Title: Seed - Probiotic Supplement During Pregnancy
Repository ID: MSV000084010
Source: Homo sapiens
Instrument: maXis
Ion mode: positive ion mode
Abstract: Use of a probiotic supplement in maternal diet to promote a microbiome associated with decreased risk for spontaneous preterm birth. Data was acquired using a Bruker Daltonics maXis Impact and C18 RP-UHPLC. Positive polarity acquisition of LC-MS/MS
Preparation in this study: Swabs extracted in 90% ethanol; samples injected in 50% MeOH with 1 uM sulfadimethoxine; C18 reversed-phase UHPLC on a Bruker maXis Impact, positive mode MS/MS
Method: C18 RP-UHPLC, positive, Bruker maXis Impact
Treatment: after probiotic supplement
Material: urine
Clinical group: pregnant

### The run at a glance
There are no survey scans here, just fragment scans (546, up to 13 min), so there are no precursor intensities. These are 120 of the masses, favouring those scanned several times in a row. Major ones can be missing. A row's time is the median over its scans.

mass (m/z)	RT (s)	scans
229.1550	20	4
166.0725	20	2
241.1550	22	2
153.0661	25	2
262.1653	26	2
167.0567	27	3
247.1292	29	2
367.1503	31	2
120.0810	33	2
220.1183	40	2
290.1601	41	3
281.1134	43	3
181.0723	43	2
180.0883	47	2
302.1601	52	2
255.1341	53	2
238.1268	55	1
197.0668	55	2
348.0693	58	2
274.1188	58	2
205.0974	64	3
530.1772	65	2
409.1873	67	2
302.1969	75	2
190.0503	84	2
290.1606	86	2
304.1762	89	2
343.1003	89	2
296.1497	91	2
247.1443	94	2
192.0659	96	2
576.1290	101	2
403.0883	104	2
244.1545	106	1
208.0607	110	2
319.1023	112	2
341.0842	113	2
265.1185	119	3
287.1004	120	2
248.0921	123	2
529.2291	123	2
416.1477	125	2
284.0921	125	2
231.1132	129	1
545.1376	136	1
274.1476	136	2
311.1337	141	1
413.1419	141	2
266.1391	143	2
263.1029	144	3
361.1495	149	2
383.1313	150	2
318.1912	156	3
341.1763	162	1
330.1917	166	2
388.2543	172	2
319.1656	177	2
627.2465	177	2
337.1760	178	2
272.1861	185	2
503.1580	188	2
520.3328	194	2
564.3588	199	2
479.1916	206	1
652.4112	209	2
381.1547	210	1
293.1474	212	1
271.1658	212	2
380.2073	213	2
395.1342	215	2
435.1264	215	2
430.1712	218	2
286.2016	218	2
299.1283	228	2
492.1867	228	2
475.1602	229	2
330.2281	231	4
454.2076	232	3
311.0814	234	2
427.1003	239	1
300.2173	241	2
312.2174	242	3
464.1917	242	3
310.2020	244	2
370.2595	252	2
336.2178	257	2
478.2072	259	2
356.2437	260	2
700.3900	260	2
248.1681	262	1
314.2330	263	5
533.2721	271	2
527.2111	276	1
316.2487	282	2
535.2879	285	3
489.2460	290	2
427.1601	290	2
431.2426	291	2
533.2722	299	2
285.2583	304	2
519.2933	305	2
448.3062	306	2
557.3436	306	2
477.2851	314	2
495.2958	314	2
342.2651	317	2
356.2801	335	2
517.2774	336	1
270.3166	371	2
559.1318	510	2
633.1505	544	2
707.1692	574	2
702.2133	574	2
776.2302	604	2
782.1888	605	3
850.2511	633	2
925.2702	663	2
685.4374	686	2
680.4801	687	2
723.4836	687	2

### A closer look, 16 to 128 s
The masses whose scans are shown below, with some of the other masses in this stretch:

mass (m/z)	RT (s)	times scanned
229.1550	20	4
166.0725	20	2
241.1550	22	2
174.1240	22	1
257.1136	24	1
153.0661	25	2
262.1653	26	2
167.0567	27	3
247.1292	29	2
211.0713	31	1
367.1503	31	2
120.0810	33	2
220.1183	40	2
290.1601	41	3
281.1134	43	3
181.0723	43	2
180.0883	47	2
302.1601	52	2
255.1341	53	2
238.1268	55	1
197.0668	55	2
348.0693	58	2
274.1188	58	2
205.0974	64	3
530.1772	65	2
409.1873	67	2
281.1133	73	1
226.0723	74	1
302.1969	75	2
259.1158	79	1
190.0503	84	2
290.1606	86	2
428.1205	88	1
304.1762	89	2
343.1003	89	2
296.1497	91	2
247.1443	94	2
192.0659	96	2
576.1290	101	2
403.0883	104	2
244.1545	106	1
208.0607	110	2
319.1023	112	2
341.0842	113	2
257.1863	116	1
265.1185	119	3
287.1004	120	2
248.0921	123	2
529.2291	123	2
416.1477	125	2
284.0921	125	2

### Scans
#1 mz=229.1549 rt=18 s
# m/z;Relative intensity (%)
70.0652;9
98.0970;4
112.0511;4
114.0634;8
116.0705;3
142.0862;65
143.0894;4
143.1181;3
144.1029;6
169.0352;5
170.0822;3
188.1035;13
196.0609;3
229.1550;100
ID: Tentatively Tmap, CC(C(=O)N1CCCC1C(=O)[O-])[N+](C)(C)C (C11H21N2O3, [M]+). Estimated probability 0.61.
Possible structures (probability): Tmap, CC(C(=O)N1CCCC1C(=O)[O-])[N+](C)(C)C as [M]+ 0.61 | C[N+](C)(C)CCC(=O)N1CCCC1C(=O)O as [M]+ (in silico) 0.03 | not listed 0.36
Peak assignments: 229.1550: C11H21N2O3+ (precursor) | 170.0822: C8H12NO3+ (C3H9N lost) | 144.1029: C7H14NO2+ (C4H7NO lost) | 143.1181: C7H15N2O+ (C4H6O2 lost) | 142.0862: C7H12NO2+ (C4H9NO lost) | 116.0705: C5H10NO2+ | 98.0970: C6H12N+ | 70.0652: C4H8N+

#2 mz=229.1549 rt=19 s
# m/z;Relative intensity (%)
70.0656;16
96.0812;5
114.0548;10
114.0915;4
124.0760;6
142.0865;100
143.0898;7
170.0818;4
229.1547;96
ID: Composition C11H21N2O3+; not identified further. Estimated probability 0.99.
Peak assignments: 229.1547: C11H21N2O3+ (precursor) | 170.0818: C8H12NO3+ (C3H9N lost) | 142.0865: C7H12NO2+ (C4H9NO lost) | 124.0760: C7H10NO+ | 114.0915: C6H12NO+ | 114.0548: C5H8NO2+ | 96.0812: C6H10N+ | 70.0656: C4H8N+

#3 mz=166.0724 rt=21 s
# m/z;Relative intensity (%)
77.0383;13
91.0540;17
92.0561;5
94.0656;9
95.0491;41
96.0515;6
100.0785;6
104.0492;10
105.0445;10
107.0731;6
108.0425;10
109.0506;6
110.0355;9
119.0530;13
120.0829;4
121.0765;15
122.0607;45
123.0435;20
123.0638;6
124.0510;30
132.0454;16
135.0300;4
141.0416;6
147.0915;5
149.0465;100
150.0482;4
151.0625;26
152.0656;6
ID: Likely formula C6H7N5O ([M+H]+, ion C6H8N5O+).

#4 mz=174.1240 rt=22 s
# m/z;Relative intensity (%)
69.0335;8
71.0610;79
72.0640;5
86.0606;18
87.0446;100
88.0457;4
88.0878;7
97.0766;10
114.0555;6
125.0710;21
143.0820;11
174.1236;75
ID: Likely formula C7H15N3O2 ([M+H]+, ion C7H16N3O2+). Estimated probability 0.99. Class: Carboxylic acids and derivatives.
Peak assignments: 174.1236: C7H16N3O2+ (precursor) | 143.0820: C6H11N2O2+ (CH5N lost) | 125.0710: C6H9N2O+ | 114.0555: C5H8NO2+ (C2H8N2 lost) | 97.0766: C5H9N2+ (C2H7NO2 lost) | 88.0878: C3H10N3+ (C4H6O2 lost) | 87.0446: C4H7O2+ (C3H9N3 lost) | 86.0606: C4H8NO+ (C3H8N2O lost) | 71.0610: C3H7N2+ | 69.0335: C4H5O+

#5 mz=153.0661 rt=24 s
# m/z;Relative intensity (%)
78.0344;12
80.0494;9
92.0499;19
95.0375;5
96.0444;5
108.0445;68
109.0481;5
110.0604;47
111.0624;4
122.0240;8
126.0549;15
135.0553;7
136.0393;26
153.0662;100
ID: Composition C7H9N2O2+; not identified further. Estimated probability 1.00. Class: Pyridines and derivatives.
Peak assignments: 153.0662: C7H9N2O2+ (precursor) | 136.0393: C7H6NO2+ (NH3 lost) | 135.0553: C7H7N2O+ (H2O lost) | 126.0549: C6H8NO2+ (HCN lost) | 122.0240: C6H4NO2+ (CH5N lost) | 110.0604: C6H8NO+ (HNCO lost) | 108.0445: C6H6NO+ (CH3NO lost) | 96.0444: C5H6NO+ (C2H3NO lost) | 92.0499: C6H6N+ (CH3NO2 lost) | 80.0494: C5H6N+ (C2H3NO2 lost) | 78.0344: C5H4N+ (C2H5NO2 lost)

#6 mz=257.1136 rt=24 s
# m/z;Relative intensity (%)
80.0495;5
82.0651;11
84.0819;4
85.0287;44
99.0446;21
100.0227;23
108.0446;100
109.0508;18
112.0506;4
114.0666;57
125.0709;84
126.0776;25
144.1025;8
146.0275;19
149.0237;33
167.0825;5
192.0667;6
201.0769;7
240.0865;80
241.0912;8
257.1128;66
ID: Composition C11H17N2O5+; not identified further. Estimated probability 0.92.
Peak assignments: 257.1128: C11H17N2O5+ (precursor) | 240.0865: C11H14NO5+ (NH3 lost) | 201.0769: C9H13O5+ (C2H4N2 lost) | 192.0667: C10H10NO3+ | 167.0825: C8H11N2O2+ (C3H6O3 lost) | 149.0237: C8H5O3+ | 144.1025: C7H14NO2+ | 125.0709: C6H9N2O+ | 108.0446: C6H6NO+ | 99.0446: C5H7O2+ | 85.0287: C4H5O2+ | 84.0819: C5H10N+ | 82.0651: C5H8N+ | 80.0495: C5H6N+

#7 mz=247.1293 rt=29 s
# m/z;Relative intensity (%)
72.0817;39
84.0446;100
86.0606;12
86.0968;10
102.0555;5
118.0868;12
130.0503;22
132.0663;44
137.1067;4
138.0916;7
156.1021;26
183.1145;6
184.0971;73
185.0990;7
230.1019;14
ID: Tentatively gamma-glutamylvaline, CC(C)C(NC(=O)CCC(N)C(=O)O)C(=O)O (C10H18N2O5, [M+H]+). Estimated probability 0.54.
Possible structures for C10H18N2O5 [M+H]+ (probability): gamma-glutamylvaline, CC(C)C(NC(=O)CCC(N)C(=O)O)C(=O)O 0.54 | 2-amino-5-[[(1S)-1-carboxybutyl]amino]-5-oxopentanoic acid, CCCC(NC(=O)CCC(N)C(=O)O)C(=O)O 0.04 | H-glu-val-oh, CC(C)C(NC(=O)C(N)CCC(=O)O)C(=O)O 0.03 | not listed 0.39
Peak assignments: 230.1019: C10H16NO5+ (NH3 lost) | 184.0971: C9H14NO3+ (CH5NO2 lost) | 156.1021: C8H14NO2+ (C2H5NO3 lost) | 138.0916: C8H12NO+ | 137.1067: C8H13N2+ | 132.0663: C5H10NO3+ | 130.0503: C5H8NO3+ | 118.0868: C5H12NO2+ | 102.0555: C4H8NO2+ | 86.0968: C5H12N+ | 86.0606: C4H8NO+ | 84.0446: C4H6NO+ | 72.0817: C4H10N+

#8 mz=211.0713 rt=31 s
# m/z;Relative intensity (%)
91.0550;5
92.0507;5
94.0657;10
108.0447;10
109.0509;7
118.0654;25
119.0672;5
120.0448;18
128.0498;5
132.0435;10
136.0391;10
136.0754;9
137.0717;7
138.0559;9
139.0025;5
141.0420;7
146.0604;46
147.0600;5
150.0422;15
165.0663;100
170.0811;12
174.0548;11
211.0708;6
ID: Likely formula C9H10N2O4 ([M+H]+, ion C9H11N2O4+). Estimated probability 0.98.
Possible structures for C9H10N2O4 [M+H]+ (probability): 2-[(1-methyl-6-oxopyridine-3-carbonyl)amino]acetic acid, Cn1cc(C(=O)NCC(=O)O)ccc1=O 0.48 | not listed 0.52
Peak assignments: 211.0708: C9H11N2O4+ (precursor) | 165.0663: C8H9N2O2+ (CH2O2 lost) | 150.0422: C7H6N2O2+• | 138.0559: C7H8NO2+ (C2H3NO2 lost) | 137.0717: C7H9N2O+ (C2H2O3 lost) | 136.0754: C8H10NO+ (CHNO3 lost) | 136.0391: C7H6NO2+ (C2H5NO2 lost) | 120.0448: C7H6NO+ (C2H5NO3 lost) | 118.0654: C8H8N+ (CH3NO4 lost) | 108.0447: C6H6NO+ | 94.0657: C6H8N+ | 91.0550: C7H7+

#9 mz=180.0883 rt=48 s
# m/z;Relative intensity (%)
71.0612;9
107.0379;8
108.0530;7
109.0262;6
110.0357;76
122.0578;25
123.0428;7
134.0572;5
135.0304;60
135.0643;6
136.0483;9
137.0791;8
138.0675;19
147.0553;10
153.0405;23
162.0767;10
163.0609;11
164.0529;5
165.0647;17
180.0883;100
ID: Best ion formula, uncertain: C7H10N5O+. The call may need more than this one scan. Estimated probability 0.69.
Possible structures for C7H9N5O [M+H]+ (probability): CN(C)c1nc2nc[nH]c2c(=O)[nH]1 0.20 | not listed 0.80
Peak assignments: 180.0883: C7H10N5O+ (precursor) | 165.0647: C6H7N5O+• | 163.0609: C7H7N4O+ (NH3 lost) | 138.0675: C6H8N3O+ (CH2N2 lost) | 135.0304: C5H3N4O+ (C2H7N lost) | 110.0357: C4H4N3O+ (C3H6N2 lost) | 71.0612: C3H7N2+

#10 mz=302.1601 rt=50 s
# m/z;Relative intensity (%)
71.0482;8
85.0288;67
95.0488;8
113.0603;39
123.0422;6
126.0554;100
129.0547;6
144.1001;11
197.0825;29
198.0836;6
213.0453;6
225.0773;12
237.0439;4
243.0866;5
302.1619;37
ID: A weak lead: CAR 7:2;O2, C14H23NO6, [M+H]+. Estimated probability 0.61.
Peak assignments: 302.1619: C14H24NO6+ (precursor) | 243.0866: C11H15O6+ (C3H9N lost) | 129.0547: C6H9O3+ | 126.0554: C6H8NO2+ | 113.0603: C6H9O2+ | 95.0488: C6H7O+ | 85.0288: C4H5O2+

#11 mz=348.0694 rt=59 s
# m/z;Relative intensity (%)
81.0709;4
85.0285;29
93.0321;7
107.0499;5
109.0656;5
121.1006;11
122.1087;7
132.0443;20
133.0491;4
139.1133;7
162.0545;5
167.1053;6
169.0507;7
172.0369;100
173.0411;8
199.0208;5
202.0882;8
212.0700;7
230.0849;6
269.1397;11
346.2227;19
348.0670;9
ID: Losses from the precursor: C6H8O6 to 172.0369. Low-mass fragments fit 85.0285 C4H5O2+.

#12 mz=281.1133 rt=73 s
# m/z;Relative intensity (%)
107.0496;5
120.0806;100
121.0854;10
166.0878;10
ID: Tentatively beta-aspartyl-phenylalanine, NC(CC(=O)NC(Cc1ccccc1)C(=O)O)C(=O)O (C13H16N2O5, [M+H]+). Estimated probability 0.54.
Possible structures for C13H16N2O5 [M+H]+ (probability): beta-aspartyl-phenylalanine, NC(CC(=O)NC(Cc1ccccc1)C(=O)O)C(=O)O 0.54 | Asp-Phe, NC(CC(=O)O)C(=O)NC(Cc1ccccc1)C(=O)O 0.06 | not listed 0.40
Peak assignments: 120.0806: C8H10N+ | 107.0496: C7H7O+

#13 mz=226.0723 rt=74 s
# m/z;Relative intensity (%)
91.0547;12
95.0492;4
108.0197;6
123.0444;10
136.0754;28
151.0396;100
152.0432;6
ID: Likely formula C10H11NO5 ([M+H]+, ion C10H12NO5+). Estimated probability 0.98.
Possible structures for C10H11NO5 [M+H]+ (probability): 3-Methoxy-4-hydroxyhippuric acid, COc1cc(C(=O)NCC(=O)O)ccc1O 0.10 | not listed 0.90
Peak assignments: 151.0396: C8H7O3+ (C2H5NO2 lost) | 136.0754: C8H10NO+ (C2H2O4 lost) | 123.0444: C7H7O2+ | 95.0492: C6H7O+ | 91.0547: C7H7+

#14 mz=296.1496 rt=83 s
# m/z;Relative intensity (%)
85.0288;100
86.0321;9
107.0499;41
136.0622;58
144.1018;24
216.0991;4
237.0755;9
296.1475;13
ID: Composition C15H22NO5+; not identified further. A better scan would help confirm this. Estimated probability 0.94.
Possible structures for C15H21NO5 [M+H]+ (probability): 4-hydroxyphenylacetoylcarnitine, C[N+](C)(C)CC(CC(=O)[O-])OC(=O)Cc1ccc(O)cc1 0.23 | not listed 0.77
Peak assignments: 296.1475: C15H22NO5+ (precursor) | 237.0755: C12H13O5+ (C3H9N lost) | 144.1018: C7H14NO2+ | 107.0499: C7H7O+ | 85.0288: C4H5O2+

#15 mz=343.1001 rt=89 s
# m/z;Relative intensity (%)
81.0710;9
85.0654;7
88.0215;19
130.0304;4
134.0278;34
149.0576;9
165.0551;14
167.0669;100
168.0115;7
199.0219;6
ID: Losses from the precursor: C6H8O6 to 167.0669. Low-mass fragments fit 85.0654 C5H9O+.

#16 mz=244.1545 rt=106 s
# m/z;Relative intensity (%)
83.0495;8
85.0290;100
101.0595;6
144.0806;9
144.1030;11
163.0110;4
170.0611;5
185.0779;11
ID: C12H22NO4, seen as [M]+: CAR 5:1. The chain is known only by its carbons and double bonds.
Peak assignments: 144.1030: C7H14NO2+ | 101.0595: C5H9O2+ | 85.0290: C4H5O2+ | 83.0495: C5H7O+

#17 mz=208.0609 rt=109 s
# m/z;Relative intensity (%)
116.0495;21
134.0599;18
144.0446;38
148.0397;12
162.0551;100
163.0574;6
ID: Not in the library, but it fragments like 2-oxo-1,2,3,4-tetrahydroquinoline-4-carboxylic acid (O=C1CC(C(=O)O)c2ccccc2N1) offset by +15.9949 = +O. Ion C10H10NO4+, neutral C10H9NO4. Most simply an extra oxygen (hydroxylated or oxidized form), position undetermined. Treat the relationship as a lead only.
Peak assignments: 162.0551: C9H8NO2+ (CH2O2 lost) | 148.0397: C8H6NO2+ (C2H4O2 lost) | 144.0446: C9H6NO+ (CH2O2 + H2O lost) | 134.0599: C8H8NO+ (C2H2O3 lost)

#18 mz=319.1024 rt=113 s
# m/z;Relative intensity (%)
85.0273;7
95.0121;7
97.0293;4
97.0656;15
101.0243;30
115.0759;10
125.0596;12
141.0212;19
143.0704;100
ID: Likely formula C13H18O9 ([M+H]+, ion C13H19O9+). Estimated probability 0.89.
Possible structures for C13H18O9 [M+H]+ (probability): CCC1OC(C)=C(OC2OC(C(=O)O)C(O)C(O)C2O)C1=O (in silico) 0.11 | CC1=C(OC2OC(C(=O)O)C(O)C(O)C2O)C(=O)CC(C)O1 (in silico) 0.04 | not listed 0.85
Peak assignments: 143.0704: C7H11O3+ | 125.0596: C7H9O2+ | 115.0759: C6H11O2+ | 101.0243: C4H5O3+ | 97.0656: C6H9O+ | 97.0293: C5H5O2+ | 95.0121: C5H3O2+

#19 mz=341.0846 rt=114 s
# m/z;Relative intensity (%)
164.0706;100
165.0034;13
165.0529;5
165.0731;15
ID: Appears at about the same time as scan 18, and the two masses fit one molecule, C13H18O9, as [M+H]+ there and [M+Na]+ here. That would make the ion C13H18NaO9+.

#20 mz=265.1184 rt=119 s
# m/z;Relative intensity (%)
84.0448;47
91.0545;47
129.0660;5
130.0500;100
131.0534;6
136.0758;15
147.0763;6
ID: Neutral formula C13H16N2O4 ([M+H]+); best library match Phenylacetylglutamine, SMILES NC(=O)CCC(NC(=O)Cc1ccccc1)C(=O)O. Isomers are not excluded.
Peak assignments: 147.0763: C5H11N2O3+ (piece *NC(CCC(N)=O)C(=O)O) | 136.0758: C8H10NO+ (piece *NC(=O)Cc1ccccc1) | 130.0500: C5H8NO3+ (piece *C(CCC(N)=O)C(=O)O) | 129.0660: C5H9N2O2+ | 91.0545: C7H7+ benzyl/tropylium | 84.0448: C4H6NO+

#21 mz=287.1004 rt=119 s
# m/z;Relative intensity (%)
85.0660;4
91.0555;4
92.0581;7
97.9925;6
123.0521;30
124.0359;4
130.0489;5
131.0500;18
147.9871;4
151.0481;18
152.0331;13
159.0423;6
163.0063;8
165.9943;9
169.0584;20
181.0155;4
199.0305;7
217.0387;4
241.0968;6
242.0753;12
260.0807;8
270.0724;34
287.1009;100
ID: Appears at about the same time as scan 20, and the two masses fit one molecule, C13H16N2O4, as [M+H]+ there and [M+Na]+ here. So this ion is probably C13H16N2NaO4+.

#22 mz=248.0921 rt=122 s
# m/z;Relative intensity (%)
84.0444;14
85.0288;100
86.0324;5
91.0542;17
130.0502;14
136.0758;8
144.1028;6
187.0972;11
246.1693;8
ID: Likely formula C13H13NO4 ([M+H]+, ion C13H14NO4+). Estimated probability 0.74.
Peak assignments: 136.0758: C8H10NO+ | 130.0502: C5H8NO3+ | 91.0542: C7H7+ | 85.0288: C4H5O2+ | 84.0444: C4H6NO+

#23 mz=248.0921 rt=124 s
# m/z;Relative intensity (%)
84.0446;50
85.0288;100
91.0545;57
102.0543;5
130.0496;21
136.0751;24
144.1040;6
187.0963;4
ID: Likely formula C13H13NO4 ([M+H]+, ion C13H14NO4+). Estimated probability 0.74.
Peak assignments: 136.0751: C8H10NO+ | 130.0496: C5H8NO3+ | 102.0543: C4H8NO2+ | 91.0545: C7H7+ | 85.0288: C4H5O2+ | 84.0446: C4H6NO+

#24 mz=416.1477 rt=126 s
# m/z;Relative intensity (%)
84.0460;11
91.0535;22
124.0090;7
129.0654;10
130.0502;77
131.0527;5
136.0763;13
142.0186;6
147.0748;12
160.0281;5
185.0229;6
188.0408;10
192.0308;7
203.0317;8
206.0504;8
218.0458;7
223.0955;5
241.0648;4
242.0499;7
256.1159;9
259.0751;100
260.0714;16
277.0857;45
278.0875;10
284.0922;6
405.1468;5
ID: Low-mass fragments fit 136.0763 C8H10NO+, 130.0502 C5H8NO3+.

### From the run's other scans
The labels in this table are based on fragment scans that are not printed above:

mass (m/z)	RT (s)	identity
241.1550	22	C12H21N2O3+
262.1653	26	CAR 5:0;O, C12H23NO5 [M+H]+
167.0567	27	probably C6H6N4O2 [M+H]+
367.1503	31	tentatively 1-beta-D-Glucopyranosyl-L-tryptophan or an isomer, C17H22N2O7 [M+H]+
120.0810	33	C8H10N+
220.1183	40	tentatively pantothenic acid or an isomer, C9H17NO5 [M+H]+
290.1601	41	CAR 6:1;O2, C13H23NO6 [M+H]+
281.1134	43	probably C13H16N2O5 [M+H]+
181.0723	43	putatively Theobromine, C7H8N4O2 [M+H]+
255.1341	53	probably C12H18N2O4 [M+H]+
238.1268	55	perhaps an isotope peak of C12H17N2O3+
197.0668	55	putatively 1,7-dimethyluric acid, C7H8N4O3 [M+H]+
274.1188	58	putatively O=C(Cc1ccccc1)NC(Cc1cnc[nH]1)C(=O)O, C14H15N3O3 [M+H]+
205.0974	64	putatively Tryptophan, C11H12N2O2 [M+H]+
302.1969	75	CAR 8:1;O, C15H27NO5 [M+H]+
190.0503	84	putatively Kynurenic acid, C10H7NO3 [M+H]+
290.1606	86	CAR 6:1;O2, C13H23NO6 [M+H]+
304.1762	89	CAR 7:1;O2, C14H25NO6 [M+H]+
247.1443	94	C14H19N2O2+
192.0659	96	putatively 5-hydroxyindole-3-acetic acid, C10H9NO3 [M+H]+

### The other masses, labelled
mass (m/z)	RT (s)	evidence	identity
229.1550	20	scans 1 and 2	tentatively Tmap, C11H21N2O3 [M]+
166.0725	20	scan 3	probably C6H7N5O [M+H]+
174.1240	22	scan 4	probably C7H15N3O2 [M+H]+
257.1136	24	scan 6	C11H17N2O5+
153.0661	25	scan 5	C7H9N2O2+
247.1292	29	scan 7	tentatively gamma-glutamylvaline, C10H18N2O5 [M+H]+
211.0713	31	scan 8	probably C9H10N2O4 [M+H]+
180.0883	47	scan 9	tentatively C7H10N5O+
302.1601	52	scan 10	tentatively CAR 7:2;O2, C14H23NO6 [M+H]+
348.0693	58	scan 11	unassigned
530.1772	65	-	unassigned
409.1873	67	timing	probably [2M+H]+ of the molecule that gives 205.0974 (putatively Tryptophan)
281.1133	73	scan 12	tentatively beta-aspartyl-phenylalanine, C13H16N2O5 [M+H]+
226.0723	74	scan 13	probably C10H11NO5 [M+H]+
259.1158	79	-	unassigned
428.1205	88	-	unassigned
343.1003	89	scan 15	unassigned
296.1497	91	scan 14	probably C15H22NO5+
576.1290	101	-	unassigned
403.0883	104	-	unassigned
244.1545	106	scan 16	putatively CAR 5:1, C12H22NO4 [M]+
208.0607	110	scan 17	C10H10NO4+
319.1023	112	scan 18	probably C13H18O9 [M+H]+
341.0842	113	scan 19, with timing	probably [M+Na]+ of the molecule that gives 319.1023 (C13H18O9)
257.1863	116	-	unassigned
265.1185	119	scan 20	putatively Phenylacetylglutamine, C13H16N2O4 [M+H]+
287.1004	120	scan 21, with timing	probably [M+Na]+ of the molecule that gives 265.1185 (putatively Phenylacetylglutamine)
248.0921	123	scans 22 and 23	probably C13H13NO4 [M+H]+
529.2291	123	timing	probably [2M+H]+ of the molecule that gives 265.1185 (putatively Phenylacetylglutamine)
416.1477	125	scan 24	unassigned
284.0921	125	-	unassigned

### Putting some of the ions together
- At 64 s, 2 masses probably come from one molecule, putatively Tryptophan (C11H12N2O2): 205.0974 [M+H]+ and 409.1873 [2M+H]+.
- At 112 s, 2 masses probably come from one molecule, C13H18O9: 319.1023 [M+H]+ and 341.0842 [M+Na]+.
- At 119 s, 3 masses probably come from one molecule, putatively Phenylacetylglutamine (C13H16N2O4): 265.1185 [M+H]+, 287.1004 [M+Na]+ and 529.2291 [2M+H]+.